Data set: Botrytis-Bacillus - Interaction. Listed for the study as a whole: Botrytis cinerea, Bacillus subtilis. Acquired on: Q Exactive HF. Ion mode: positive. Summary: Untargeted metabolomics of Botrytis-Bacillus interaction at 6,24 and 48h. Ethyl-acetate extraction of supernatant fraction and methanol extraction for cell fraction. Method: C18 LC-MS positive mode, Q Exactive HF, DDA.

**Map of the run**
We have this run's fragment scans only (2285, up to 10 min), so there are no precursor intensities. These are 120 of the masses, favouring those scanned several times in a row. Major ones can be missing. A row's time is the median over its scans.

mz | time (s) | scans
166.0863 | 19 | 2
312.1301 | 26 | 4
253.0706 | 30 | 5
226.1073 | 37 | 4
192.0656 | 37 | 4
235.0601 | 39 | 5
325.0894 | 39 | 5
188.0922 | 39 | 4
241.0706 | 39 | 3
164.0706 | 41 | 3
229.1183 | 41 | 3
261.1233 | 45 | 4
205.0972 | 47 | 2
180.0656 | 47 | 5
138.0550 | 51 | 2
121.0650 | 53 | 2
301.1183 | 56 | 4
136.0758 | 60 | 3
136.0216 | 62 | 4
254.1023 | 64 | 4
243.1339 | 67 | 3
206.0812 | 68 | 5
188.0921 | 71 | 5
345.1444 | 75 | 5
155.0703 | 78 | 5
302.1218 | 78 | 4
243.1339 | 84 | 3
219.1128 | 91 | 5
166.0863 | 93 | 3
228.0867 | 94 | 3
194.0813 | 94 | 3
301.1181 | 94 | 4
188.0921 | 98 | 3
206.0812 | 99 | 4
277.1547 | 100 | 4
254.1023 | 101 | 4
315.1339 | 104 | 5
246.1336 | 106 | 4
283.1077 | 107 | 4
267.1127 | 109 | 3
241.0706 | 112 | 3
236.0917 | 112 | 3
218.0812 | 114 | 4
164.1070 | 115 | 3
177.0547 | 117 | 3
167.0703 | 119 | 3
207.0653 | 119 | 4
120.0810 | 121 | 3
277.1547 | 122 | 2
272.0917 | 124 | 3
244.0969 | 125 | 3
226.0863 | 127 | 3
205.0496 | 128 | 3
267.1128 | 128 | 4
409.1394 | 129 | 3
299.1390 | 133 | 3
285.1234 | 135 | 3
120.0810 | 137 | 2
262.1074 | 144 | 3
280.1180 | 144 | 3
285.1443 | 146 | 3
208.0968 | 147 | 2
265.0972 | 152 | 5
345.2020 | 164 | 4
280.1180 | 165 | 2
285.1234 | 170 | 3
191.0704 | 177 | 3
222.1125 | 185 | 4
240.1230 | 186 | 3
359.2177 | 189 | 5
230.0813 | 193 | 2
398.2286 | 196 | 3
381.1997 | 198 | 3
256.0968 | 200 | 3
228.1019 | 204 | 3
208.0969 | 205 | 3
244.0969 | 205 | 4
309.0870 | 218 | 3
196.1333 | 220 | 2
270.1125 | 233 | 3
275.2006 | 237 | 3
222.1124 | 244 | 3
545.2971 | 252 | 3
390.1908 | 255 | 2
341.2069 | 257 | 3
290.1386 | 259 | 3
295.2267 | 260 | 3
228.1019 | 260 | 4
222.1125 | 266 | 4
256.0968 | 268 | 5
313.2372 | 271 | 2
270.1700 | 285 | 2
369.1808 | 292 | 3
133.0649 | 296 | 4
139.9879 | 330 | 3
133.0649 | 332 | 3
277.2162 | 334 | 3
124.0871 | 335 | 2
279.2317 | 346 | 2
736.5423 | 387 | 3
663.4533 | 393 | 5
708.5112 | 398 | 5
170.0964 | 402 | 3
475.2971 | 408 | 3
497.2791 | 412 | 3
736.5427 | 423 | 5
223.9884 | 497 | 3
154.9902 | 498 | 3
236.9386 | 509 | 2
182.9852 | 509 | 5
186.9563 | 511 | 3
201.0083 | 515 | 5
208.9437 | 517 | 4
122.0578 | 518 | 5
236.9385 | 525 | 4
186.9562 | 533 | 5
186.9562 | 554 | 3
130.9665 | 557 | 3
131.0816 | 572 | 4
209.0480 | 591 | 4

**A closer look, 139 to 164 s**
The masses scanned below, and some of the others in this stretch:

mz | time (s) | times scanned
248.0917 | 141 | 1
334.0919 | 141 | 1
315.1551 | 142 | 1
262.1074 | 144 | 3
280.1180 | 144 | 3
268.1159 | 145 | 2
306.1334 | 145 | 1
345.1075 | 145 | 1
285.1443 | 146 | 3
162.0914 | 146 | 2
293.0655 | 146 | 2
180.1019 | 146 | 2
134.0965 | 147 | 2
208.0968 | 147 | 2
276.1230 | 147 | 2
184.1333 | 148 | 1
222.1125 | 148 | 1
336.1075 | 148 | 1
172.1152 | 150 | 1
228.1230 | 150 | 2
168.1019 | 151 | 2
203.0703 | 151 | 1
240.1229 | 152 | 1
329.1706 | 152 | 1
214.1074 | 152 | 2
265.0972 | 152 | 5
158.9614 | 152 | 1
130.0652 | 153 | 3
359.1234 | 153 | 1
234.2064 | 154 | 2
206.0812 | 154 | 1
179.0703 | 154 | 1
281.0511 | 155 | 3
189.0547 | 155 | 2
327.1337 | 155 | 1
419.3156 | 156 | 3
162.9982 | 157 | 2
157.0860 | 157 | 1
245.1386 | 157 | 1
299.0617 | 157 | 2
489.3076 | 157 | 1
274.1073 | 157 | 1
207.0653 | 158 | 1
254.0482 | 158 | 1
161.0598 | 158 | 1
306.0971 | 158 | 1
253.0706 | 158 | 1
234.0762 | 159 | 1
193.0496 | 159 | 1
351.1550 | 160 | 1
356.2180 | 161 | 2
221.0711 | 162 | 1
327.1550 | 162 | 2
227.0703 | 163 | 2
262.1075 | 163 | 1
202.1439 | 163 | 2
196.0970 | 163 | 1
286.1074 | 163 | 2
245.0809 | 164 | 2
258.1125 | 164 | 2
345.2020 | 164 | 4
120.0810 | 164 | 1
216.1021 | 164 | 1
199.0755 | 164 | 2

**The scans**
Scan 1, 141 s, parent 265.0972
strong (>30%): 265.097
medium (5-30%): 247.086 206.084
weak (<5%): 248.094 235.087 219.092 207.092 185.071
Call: Composition C16H13N2O2+; not identified further. Confidence 1.00.
Assigned peaks:
- m/z 185.071 C11H9N2O+ (C5H4O lost)
- m/z 206.084 C14H10N2+•
- m/z 207.092 C14H11N2+ (C2H2O2 lost)
- m/z 219.092 C15H11N2+ (CH2O2 lost)
- m/z 235.087 C15H11N2O+ (CH2O lost)
- m/z 247.086 C16H11N2O+ (H2O lost)
- m/z 265.097 C16H13N2O2+ (precursor)

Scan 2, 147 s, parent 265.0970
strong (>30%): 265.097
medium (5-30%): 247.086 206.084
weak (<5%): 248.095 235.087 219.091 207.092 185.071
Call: [M+H]+ of C16H12N2O2, probably Perlolyrine, OCc1ccc(-c2nccc3c2[nH]c2ccccc23)o1. Confidence 0.73.
Candidates for C16H12N2O2 [M+H]+, with the chance of each:
- Perlolyrine, OCc1ccc(-c2nccc3c2[nH]c2ccccc23)o1 (0.73)
- not listed (0.27)
Assigned peaks:
- m/z 185.071 C11H9N2O+ (C5H4O lost)
- m/z 206.084 C14H10N2+•
- m/z 207.092 C14H11N2+ (C2H2O2 lost)
- m/z 219.091 C15H11N2+ (CH2O2 lost)
- m/z 235.087 C15H11N2O+ (CH2O lost)
- m/z 247.086 C16H11N2O+ (H2O lost)
- m/z 265.097 C16H13N2O2+ (precursor)

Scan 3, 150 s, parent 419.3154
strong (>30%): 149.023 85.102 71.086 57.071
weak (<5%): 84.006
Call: C26H43O4+; most likely C26H42O4 as [M+H]+. No structure assigned. Confidence 0.98. Likely class: Benzene and substituted derivatives.
Assigned peaks:
- m/z 57.071 C4H9+
- m/z 71.086 C5H11+
- m/z 85.102 C6H13+
- m/z 149.023 C8H5O3+

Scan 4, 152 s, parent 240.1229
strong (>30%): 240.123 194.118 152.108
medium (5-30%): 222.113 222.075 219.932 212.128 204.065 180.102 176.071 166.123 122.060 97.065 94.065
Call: Composition C12H18NO4+; not identified further. Confidence 1.00.
Assigned peaks:
- m/z 94.065 C6H8N+ (C6H10O4 lost)
- m/z 97.065 C6H9O+ (C6H9NO3 lost)
- m/z 122.060 C7H8NO+ (C5H10O3 lost)
- m/z 152.108 C9H14NO+ (C3H4O3 lost)
- m/z 166.123 C10H16NO+ (C2H2O3 lost)
- m/z 176.071 C10H10NO2+
- m/z 180.102 C10H14NO2+ (C2H4O2 lost)
- m/z 194.118 C11H16NO2+ (CH2O2 lost)
- m/z 222.113 C12H16NO3+ (H2O lost)
- m/z 240.123 C12H18NO4+ (precursor)

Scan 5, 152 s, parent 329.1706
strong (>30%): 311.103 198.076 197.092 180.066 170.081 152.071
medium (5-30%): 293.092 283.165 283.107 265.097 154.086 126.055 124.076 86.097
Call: C15H25N2O6+; most likely C15H24N2O6 as [M+H]+. No structure assigned. Confidence 0.89.
Assigned peaks:
- m/z 86.097 C5H12N+
- m/z 124.076 C7H10NO+
- m/z 126.055 C6H8NO2+
- m/z 152.071 C8H10NO2+ (C7H15NO4 lost)
- m/z 154.086 C8H12NO2+ (C7H13NO4 lost)
- m/z 170.081 C8H12NO3+ (C7H13NO3 lost)
- m/z 180.066 C9H10NO3+ (C6H15NO3 lost)
- m/z 197.092 C9H13N2O3+ (C6H12O3 lost)
- m/z 198.076 C9H12NO4+ (C6H13NO2 lost)
- m/z 283.165 C14H23N2O4+ (CH2O2 lost)

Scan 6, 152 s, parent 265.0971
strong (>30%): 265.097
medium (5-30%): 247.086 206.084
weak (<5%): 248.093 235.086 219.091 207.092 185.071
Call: [M+H]+ of C16H12N2O2, probably Perlolyrine, OCc1ccc(-c2nccc3c2[nH]c2ccccc23)o1. Confidence 0.73.
Candidates for C16H12N2O2 [M+H]+, with the chance of each:
- Perlolyrine, OCc1ccc(-c2nccc3c2[nH]c2ccccc23)o1 (0.73)
- not listed (0.27)
Assigned peaks:
- m/z 185.071 C11H9N2O+ (C5H4O lost)
- m/z 206.084 C14H10N2+•
- m/z 207.092 C14H11N2+ (C2H2O2 lost)
- m/z 219.091 C15H11N2+ (CH2O2 lost)
- m/z 235.086 C15H11N2O+ (CH2O lost)
- m/z 247.086 C16H11N2O+ (H2O lost)
- m/z 265.097 C16H13N2O2+ (precursor)

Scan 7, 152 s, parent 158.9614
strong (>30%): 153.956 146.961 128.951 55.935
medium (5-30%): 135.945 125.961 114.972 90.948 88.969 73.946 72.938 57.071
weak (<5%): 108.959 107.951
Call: Reads as salt cluster ion. Confidence 0.80.

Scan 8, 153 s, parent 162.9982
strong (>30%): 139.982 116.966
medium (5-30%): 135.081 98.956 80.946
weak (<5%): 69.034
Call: Reads as inorganic or metal-containing ion. Confidence 0.80.

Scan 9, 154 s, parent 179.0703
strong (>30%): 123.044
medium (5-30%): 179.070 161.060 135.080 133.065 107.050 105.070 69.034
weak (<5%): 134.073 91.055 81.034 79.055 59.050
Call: Composition C10H11O3+; not identified further. Confidence 1.00.
Assigned peaks:
- m/z 69.034 C4H5O+ (C6H6O2 lost)
- m/z 79.055 C6H7+ (C4H4O3 lost)
- m/z 105.070 C8H9+ (C2H2O3 lost)
- m/z 107.050 C7H7O+ (C3H4O2 lost)
- m/z 123.044 C7H7O2+ (C3H4O lost)
- m/z 133.065 C9H9O+ (CH2O2 lost)
- m/z 135.080 C9H11O+ (CO2 lost)
- m/z 161.060 C10H9O2+ (H2O lost)
- m/z 179.070 C10H11O3+ (precursor)

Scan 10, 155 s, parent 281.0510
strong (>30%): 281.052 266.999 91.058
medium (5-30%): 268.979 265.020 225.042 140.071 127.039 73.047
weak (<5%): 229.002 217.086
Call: Reads as siloxane background ion. Confidence 0.95.

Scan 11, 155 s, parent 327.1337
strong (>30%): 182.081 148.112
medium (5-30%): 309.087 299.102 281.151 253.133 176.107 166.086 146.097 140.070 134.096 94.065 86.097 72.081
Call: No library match. No formula scored well. Precursor loses C2H4 to 299.102, C2H2O3 to 253.133. Low-mass fragments fit 148.112 C10H14N+, 146.097 C10H12N+, 140.070 C7H10NO2+, 94.065 C6H8N+, 86.097 C5H12N+, 72.081 C4H10N+.

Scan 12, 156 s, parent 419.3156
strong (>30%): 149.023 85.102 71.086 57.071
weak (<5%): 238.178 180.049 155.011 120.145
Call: C26H43O4+; most likely C26H42O4 as [M+H]+. No structure assigned. Confidence 0.98. Likely class: Benzene and substituted derivatives.
Assigned peaks:
- m/z 57.071 C4H9+
- m/z 71.086 C5H11+
- m/z 85.102 C6H13+
- m/z 149.023 C8H5O3+

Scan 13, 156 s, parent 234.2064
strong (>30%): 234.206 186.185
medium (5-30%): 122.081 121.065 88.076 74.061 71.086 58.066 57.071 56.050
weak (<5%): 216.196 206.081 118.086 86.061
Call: Composition C12H28NO3+; not identified further. Confidence 0.99.
Assigned peaks:
- m/z 56.050 C3H6N+
- m/z 57.071 C4H9+ (C8H19NO3 lost)
- m/z 58.066 C3H8N+ (C9H20O3 lost)
- m/z 71.086 C5H11+ (C7H17NO3 lost)
- m/z 74.061 C3H8NO+ (C9H20O2 lost)
- m/z 88.076 C4H10NO+ (C8H18O2 lost)
- m/z 118.086 C5H12NO2+ (C7H16O lost)
- m/z 122.081 C4H12NO3+ (C8H16 lost)
- m/z 186.185 C11H24NO+ (CH4O2 lost)
- m/z 216.196 C12H26NO2+ (H2O lost)
- m/z 234.206 C12H28NO3+ (precursor)

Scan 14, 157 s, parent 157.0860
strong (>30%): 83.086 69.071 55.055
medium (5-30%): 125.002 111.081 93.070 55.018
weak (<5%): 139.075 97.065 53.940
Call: Composition C8H13O3+; not identified further. Confidence 1.00.
Assigned peaks:
- m/z 55.018 C3H3O+ (C5H10O2 lost)
- m/z 55.055 C4H7+ (C4H6O3 lost)
- m/z 69.071 C5H9+ (C3H4O3 lost)
- m/z 83.086 C6H11+ (C2H2O3 lost)
- m/z 93.070 C7H9+ (CH2O2 + H2O lost)
- m/z 111.081 C7H11O+ (CH2O2 lost)

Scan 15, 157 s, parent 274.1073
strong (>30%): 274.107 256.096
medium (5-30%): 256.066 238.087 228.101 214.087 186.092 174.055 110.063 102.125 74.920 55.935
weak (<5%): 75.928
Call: C15H16NO4+; most likely C15H15NO4 as [M+H]+. No structure assigned. Confidence 0.84.
Candidates for C15H15NO4 [M+H]+, with the chance of each:
- 2-(1-ethyl-4-oxo-9H-pyrano[3,4-b]indol-1-yl)acetic acid, CCC1(CC(=O)O)OCC(=O)c2c1[nH]c1ccccc21 (0.07)
- 5-[(1,4-dioxonaphthalen-2-yl)amino]pentanoic acid, O=C(O)CCCCNC1=CC(=O)c2ccccc2C1=O (0.04)
- not listed (0.89)
Assigned peaks:
- m/z 174.055 C10H8NO2+ (C5H8O2 lost)
- m/z 186.092 C12H12NO+ (C3H4O3 lost)
- m/z 214.087 C13H12NO2+ (C2H4O2 lost)
- m/z 238.087 C15H12NO2+ (2 H2O lost)
- m/z 256.096 C15H14NO3+ (H2O lost)
- m/z 274.107 C15H16NO4+ (precursor)

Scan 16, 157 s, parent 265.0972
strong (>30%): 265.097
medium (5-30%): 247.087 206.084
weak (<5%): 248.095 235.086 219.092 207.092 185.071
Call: [M+H]+ of C16H12N2O2, probably Perlolyrine, OCc1ccc(-c2nccc3c2[nH]c2ccccc23)o1. Confidence 0.73.
Candidates for C16H12N2O2 [M+H]+, with the chance of each:
- Perlolyrine, OCc1ccc(-c2nccc3c2[nH]c2ccccc23)o1 (0.73)
- not listed (0.27)
Assigned peaks:
- m/z 185.071 C11H9N2O+ (C5H4O lost)
- m/z 206.084 C14H10N2+•
- m/z 207.092 C14H11N2+ (C2H2O2 lost)
- m/z 219.092 C15H11N2+ (CH2O2 lost)
- m/z 235.086 C15H11N2O+ (CH2O lost)
- m/z 247.087 C16H11N2O+ (H2O lost)
- m/z 265.097 C16H13N2O2+ (precursor)

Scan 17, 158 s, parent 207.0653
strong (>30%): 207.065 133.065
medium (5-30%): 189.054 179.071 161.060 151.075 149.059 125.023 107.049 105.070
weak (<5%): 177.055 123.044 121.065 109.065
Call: Composition C11H11O4+; not identified further. Confidence 1.00.
Assigned peaks:
- m/z 105.070 C8H9+ (C3H2O4 lost)
- m/z 107.049 C7H7O+ (C4H4O3 lost)
- m/z 109.065 C7H9O+ (C4H2O3 lost)
- m/z 121.065 C8H9O+ (C3H2O3 lost)
- m/z 123.044 C7H7O2+ (C4H4O2 lost)
- m/z 125.023 C6H5O3+ (C5H6O lost)
- m/z 133.065 C9H9O+ (C2H2O3 lost)
- m/z 149.059 C9H9O2+ (C2H2O2 lost)
- m/z 151.075 C9H11O2+ (C2O2 lost)
- m/z 161.060 C10H9O2+ (CH2O2 lost)
- m/z 179.071 C10H11O3+ (CO lost)
- m/z 189.054 C11H9O3+ (H2O lost)
- m/z 207.065 C11H11O4+ (precursor)

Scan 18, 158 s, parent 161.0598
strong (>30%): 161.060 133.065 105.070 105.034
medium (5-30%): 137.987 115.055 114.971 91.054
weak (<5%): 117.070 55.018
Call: Composition C10H9O2+; not identified further. Confidence 1.00.
Assigned peaks:
- m/z 55.018 C3H3O+ (C7H6O lost)
- m/z 91.054 C7H7+ (C3H2O2 lost)
- m/z 105.034 C7H5O+ (C3H4O lost)
- m/z 105.070 C8H9+ (C2O2 lost)
- m/z 115.055 C9H7+ (CH2O2 lost)
- m/z 117.070 C9H9+ (CO2 lost)
- m/z 133.065 C9H9O+ (CO lost)
- m/z 161.060 C10H9O2+ (precursor)

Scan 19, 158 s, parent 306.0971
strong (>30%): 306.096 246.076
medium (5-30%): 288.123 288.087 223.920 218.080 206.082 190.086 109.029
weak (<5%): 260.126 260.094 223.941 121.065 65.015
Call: C15H16NO6+; most likely C15H15NO6 as [M+H]+. No structure assigned. Confidence 0.75.
Assigned peaks:
- m/z 109.029 C6H5O2+ (C9H11NO4 lost)
- m/z 190.086 C11H12NO2+ (C4H4O4 lost)
- m/z 206.082 C11H12NO3+ (C4H4O3 lost)
- m/z 246.076 C13H12NO4+ (C2H4O2 lost)
- m/z 288.087 C15H14NO5+ (H2O lost)
- m/z 306.096 C15H16NO6+ (precursor)

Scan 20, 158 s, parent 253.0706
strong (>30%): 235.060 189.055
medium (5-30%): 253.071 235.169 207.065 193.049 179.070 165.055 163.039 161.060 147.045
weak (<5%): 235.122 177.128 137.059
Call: C12H13O6+; most likely C12H12O6 as [M+H]+. No structure assigned. Confidence 0.97.
Assigned peaks:
- m/z 137.059 C8H9O2+ (C4H4O4 lost)
- m/z 147.045 C9H7O2+ (C3H6O4 lost)
- m/z 161.060 C10H9O2+ (C2H4O4 lost)
- m/z 163.039 C9H7O3+ (C3H6O3 lost)
- m/z 165.055 C9H9O3+ (C3H4O3 lost)
- m/z 179.070 C10H11O3+ (C2H2O3 lost)
- m/z 189.055 C11H9O3+ (CH2O2 + H2O lost)
- m/z 193.049 C10H9O4+ (C2H4O2 lost)
- m/z 207.065 C11H11O4+ (CH2O2 lost)
- m/z 235.060 C12H11O5+ (H2O lost)
- m/z 253.071 C12H13O6+ (precursor)

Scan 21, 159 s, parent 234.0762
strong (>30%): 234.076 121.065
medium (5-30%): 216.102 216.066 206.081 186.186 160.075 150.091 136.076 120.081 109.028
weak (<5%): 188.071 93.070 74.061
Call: Composition C12H12NO4+; not identified further. Confidence 0.99.
Assigned peaks:
- m/z 93.070 C7H9+ (C5H3NO4 lost)
- m/z 109.028 C6H5O2+ (C6H7NO2 lost)
- m/z 120.081 C8H10N+ (C4H2O4 lost)
- m/z 121.065 C8H9O+ (C4H3NO3 lost)
- m/z 136.076 C8H10NO+ (C4H2O3 lost)
- m/z 150.091 C9H12NO+ (C3O3 lost)
- m/z 160.075 C10H10NO+ (C2H2O3 lost)
- m/z 188.071 C11H10NO2+ (CH2O2 lost)
- m/z 206.081 C11H12NO3+ (CO lost)
- m/z 216.066 C12H10NO3+ (H2O lost)
- m/z 234.076 C12H12NO4+ (precursor)

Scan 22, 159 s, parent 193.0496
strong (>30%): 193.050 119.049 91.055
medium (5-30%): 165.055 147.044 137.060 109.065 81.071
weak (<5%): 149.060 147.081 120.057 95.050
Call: Composition C10H9O4+; not identified further. Confidence 1.00.
Assigned peaks:
- m/z 91.055 C7H7+ (C3H2O4 lost)
- m/z 95.050 C6H7O+ (C4H2O3 lost)
- m/z 109.065 C7H9O+ (C3O3 lost)
- m/z 119.049 C8H7O+ (C2H2O3 lost)
- m/z 137.060 C8H9O2+ (C2O2 lost)
- m/z 147.044 C9H7O2+ (CH2O2 lost)
- m/z 149.060 C9H9O2+ (CO2 lost)
- m/z 165.055 C9H9O3+ (CO lost)
- m/z 193.050 C10H9O4+ (precursor)

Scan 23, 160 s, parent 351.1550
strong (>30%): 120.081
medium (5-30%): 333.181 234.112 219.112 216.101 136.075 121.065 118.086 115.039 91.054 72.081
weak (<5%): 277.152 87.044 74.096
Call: Composition C17H23N2O6+; not identified further. This ion alone may not settle the call. Confidence 0.91.
Assigned peaks:
- m/z 72.081 C4H10N+
- m/z 74.096 C4H12N+
- m/z 91.054 C7H7+
- m/z 115.039 C5H7O3+
- m/z 118.086 C5H12NO2+
- m/z 120.081 C8H10N+
- m/z 121.065 C8H9O+
- m/z 136.075 C8H10NO+
- m/z 234.112 C13H16NO3+ (C4H7NO3 lost)

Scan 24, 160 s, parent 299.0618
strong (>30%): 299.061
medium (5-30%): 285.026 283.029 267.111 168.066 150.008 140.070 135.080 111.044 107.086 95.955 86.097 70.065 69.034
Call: Ion formula probably C12H16N2O3PS+. This scan alone may not settle the call.

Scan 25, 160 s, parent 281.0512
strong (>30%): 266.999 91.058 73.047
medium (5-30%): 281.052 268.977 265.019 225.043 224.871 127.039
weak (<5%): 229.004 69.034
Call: Reads as siloxane background ion. Confidence 0.95.

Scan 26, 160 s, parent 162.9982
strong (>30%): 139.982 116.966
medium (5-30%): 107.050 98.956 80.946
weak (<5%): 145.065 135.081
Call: Reads as inorganic or metal-containing ion. Confidence 0.80.

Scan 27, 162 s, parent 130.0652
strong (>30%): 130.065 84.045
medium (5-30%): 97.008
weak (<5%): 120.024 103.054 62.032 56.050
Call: Ion formula probably C9H8N+.

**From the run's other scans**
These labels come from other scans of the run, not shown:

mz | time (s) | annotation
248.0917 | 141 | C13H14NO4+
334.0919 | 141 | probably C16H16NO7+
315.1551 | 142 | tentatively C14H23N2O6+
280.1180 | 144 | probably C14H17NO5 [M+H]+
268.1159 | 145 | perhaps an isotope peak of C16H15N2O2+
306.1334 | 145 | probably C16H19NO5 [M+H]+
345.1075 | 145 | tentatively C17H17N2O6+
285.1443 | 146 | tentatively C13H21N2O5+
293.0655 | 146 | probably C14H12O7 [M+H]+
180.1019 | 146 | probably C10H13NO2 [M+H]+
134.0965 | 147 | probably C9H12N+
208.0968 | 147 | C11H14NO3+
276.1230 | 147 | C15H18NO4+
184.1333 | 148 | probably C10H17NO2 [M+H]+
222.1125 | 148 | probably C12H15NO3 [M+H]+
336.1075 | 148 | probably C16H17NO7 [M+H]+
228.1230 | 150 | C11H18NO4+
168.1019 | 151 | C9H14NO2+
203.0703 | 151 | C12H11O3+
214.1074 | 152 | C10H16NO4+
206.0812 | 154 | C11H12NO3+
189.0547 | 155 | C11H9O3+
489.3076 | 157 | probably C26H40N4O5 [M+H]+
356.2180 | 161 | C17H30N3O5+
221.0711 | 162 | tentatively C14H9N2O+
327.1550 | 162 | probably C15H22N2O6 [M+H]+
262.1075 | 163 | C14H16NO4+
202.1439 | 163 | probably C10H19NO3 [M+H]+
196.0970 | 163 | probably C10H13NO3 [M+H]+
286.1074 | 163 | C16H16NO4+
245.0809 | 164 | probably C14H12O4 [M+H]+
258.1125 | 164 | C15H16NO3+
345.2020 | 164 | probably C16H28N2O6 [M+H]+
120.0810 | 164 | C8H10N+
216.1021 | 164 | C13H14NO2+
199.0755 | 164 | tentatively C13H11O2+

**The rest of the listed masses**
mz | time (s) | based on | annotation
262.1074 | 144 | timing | probably [M+H-H2O]+ of the molecule that gives 280.1180 (C14H17NO5)
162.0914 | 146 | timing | probably [M+H-H2O]+ of the molecule that gives 180.1019 (C10H13NO2)
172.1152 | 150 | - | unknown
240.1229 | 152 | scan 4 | C12H18NO4+
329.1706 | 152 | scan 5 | probably C15H24N2O6 [M+H]+
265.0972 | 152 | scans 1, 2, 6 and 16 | likely Perlolyrine, C16H12N2O2 [M+H]+
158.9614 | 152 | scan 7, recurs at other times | probably a salt cluster ion (perhaps background, or a peak's tail)
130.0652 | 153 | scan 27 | tentatively C9H8N+
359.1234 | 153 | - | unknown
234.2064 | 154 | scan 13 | C12H28NO3+
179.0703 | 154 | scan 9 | C10H11O3+
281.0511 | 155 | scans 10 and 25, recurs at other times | probably a siloxane background ion (perhaps background, or a peak's tail)
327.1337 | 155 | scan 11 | unknown
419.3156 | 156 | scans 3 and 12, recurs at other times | probably C26H42O4 [M+H]+ (perhaps background, or a peak's tail)
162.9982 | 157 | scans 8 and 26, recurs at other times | probably an inorganic or metal-containing ion (perhaps background, or a peak's tail)
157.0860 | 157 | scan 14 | C8H13O3+
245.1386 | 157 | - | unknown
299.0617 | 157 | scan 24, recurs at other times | tentatively C12H16N2O3PS+ (perhaps background, or a peak's tail)
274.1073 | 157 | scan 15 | probably C15H15NO4 [M+H]+
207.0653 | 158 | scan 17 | C11H11O4+
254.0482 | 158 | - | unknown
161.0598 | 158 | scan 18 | C10H9O2+
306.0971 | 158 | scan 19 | probably C15H15NO6 [M+H]+
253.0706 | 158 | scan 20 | probably C12H12O6 [M+H]+
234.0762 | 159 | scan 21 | C12H12NO4+
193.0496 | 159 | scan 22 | C10H9O4+
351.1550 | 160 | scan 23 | probably C17H23N2O6+
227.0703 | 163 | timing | probably [M+H-H2O]+ of the molecule that gives 245.0809 (C14H12O4)

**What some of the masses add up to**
- At 144 s, 2 masses probably come from one molecule, C14H17NO5: 280.1180 [M+H]+ and 262.1074 [M+H-H2O]+.
- At 146 s, 2 masses probably come from one molecule, C10H13NO2: 180.1019 [M+H]+ and 162.0914 [M+H-H2O]+.
- At 164 s, 2 masses probably come from one molecule, C14H12O4: 245.0809 [M+H]+ and 227.0703 [M+H-H2O]+.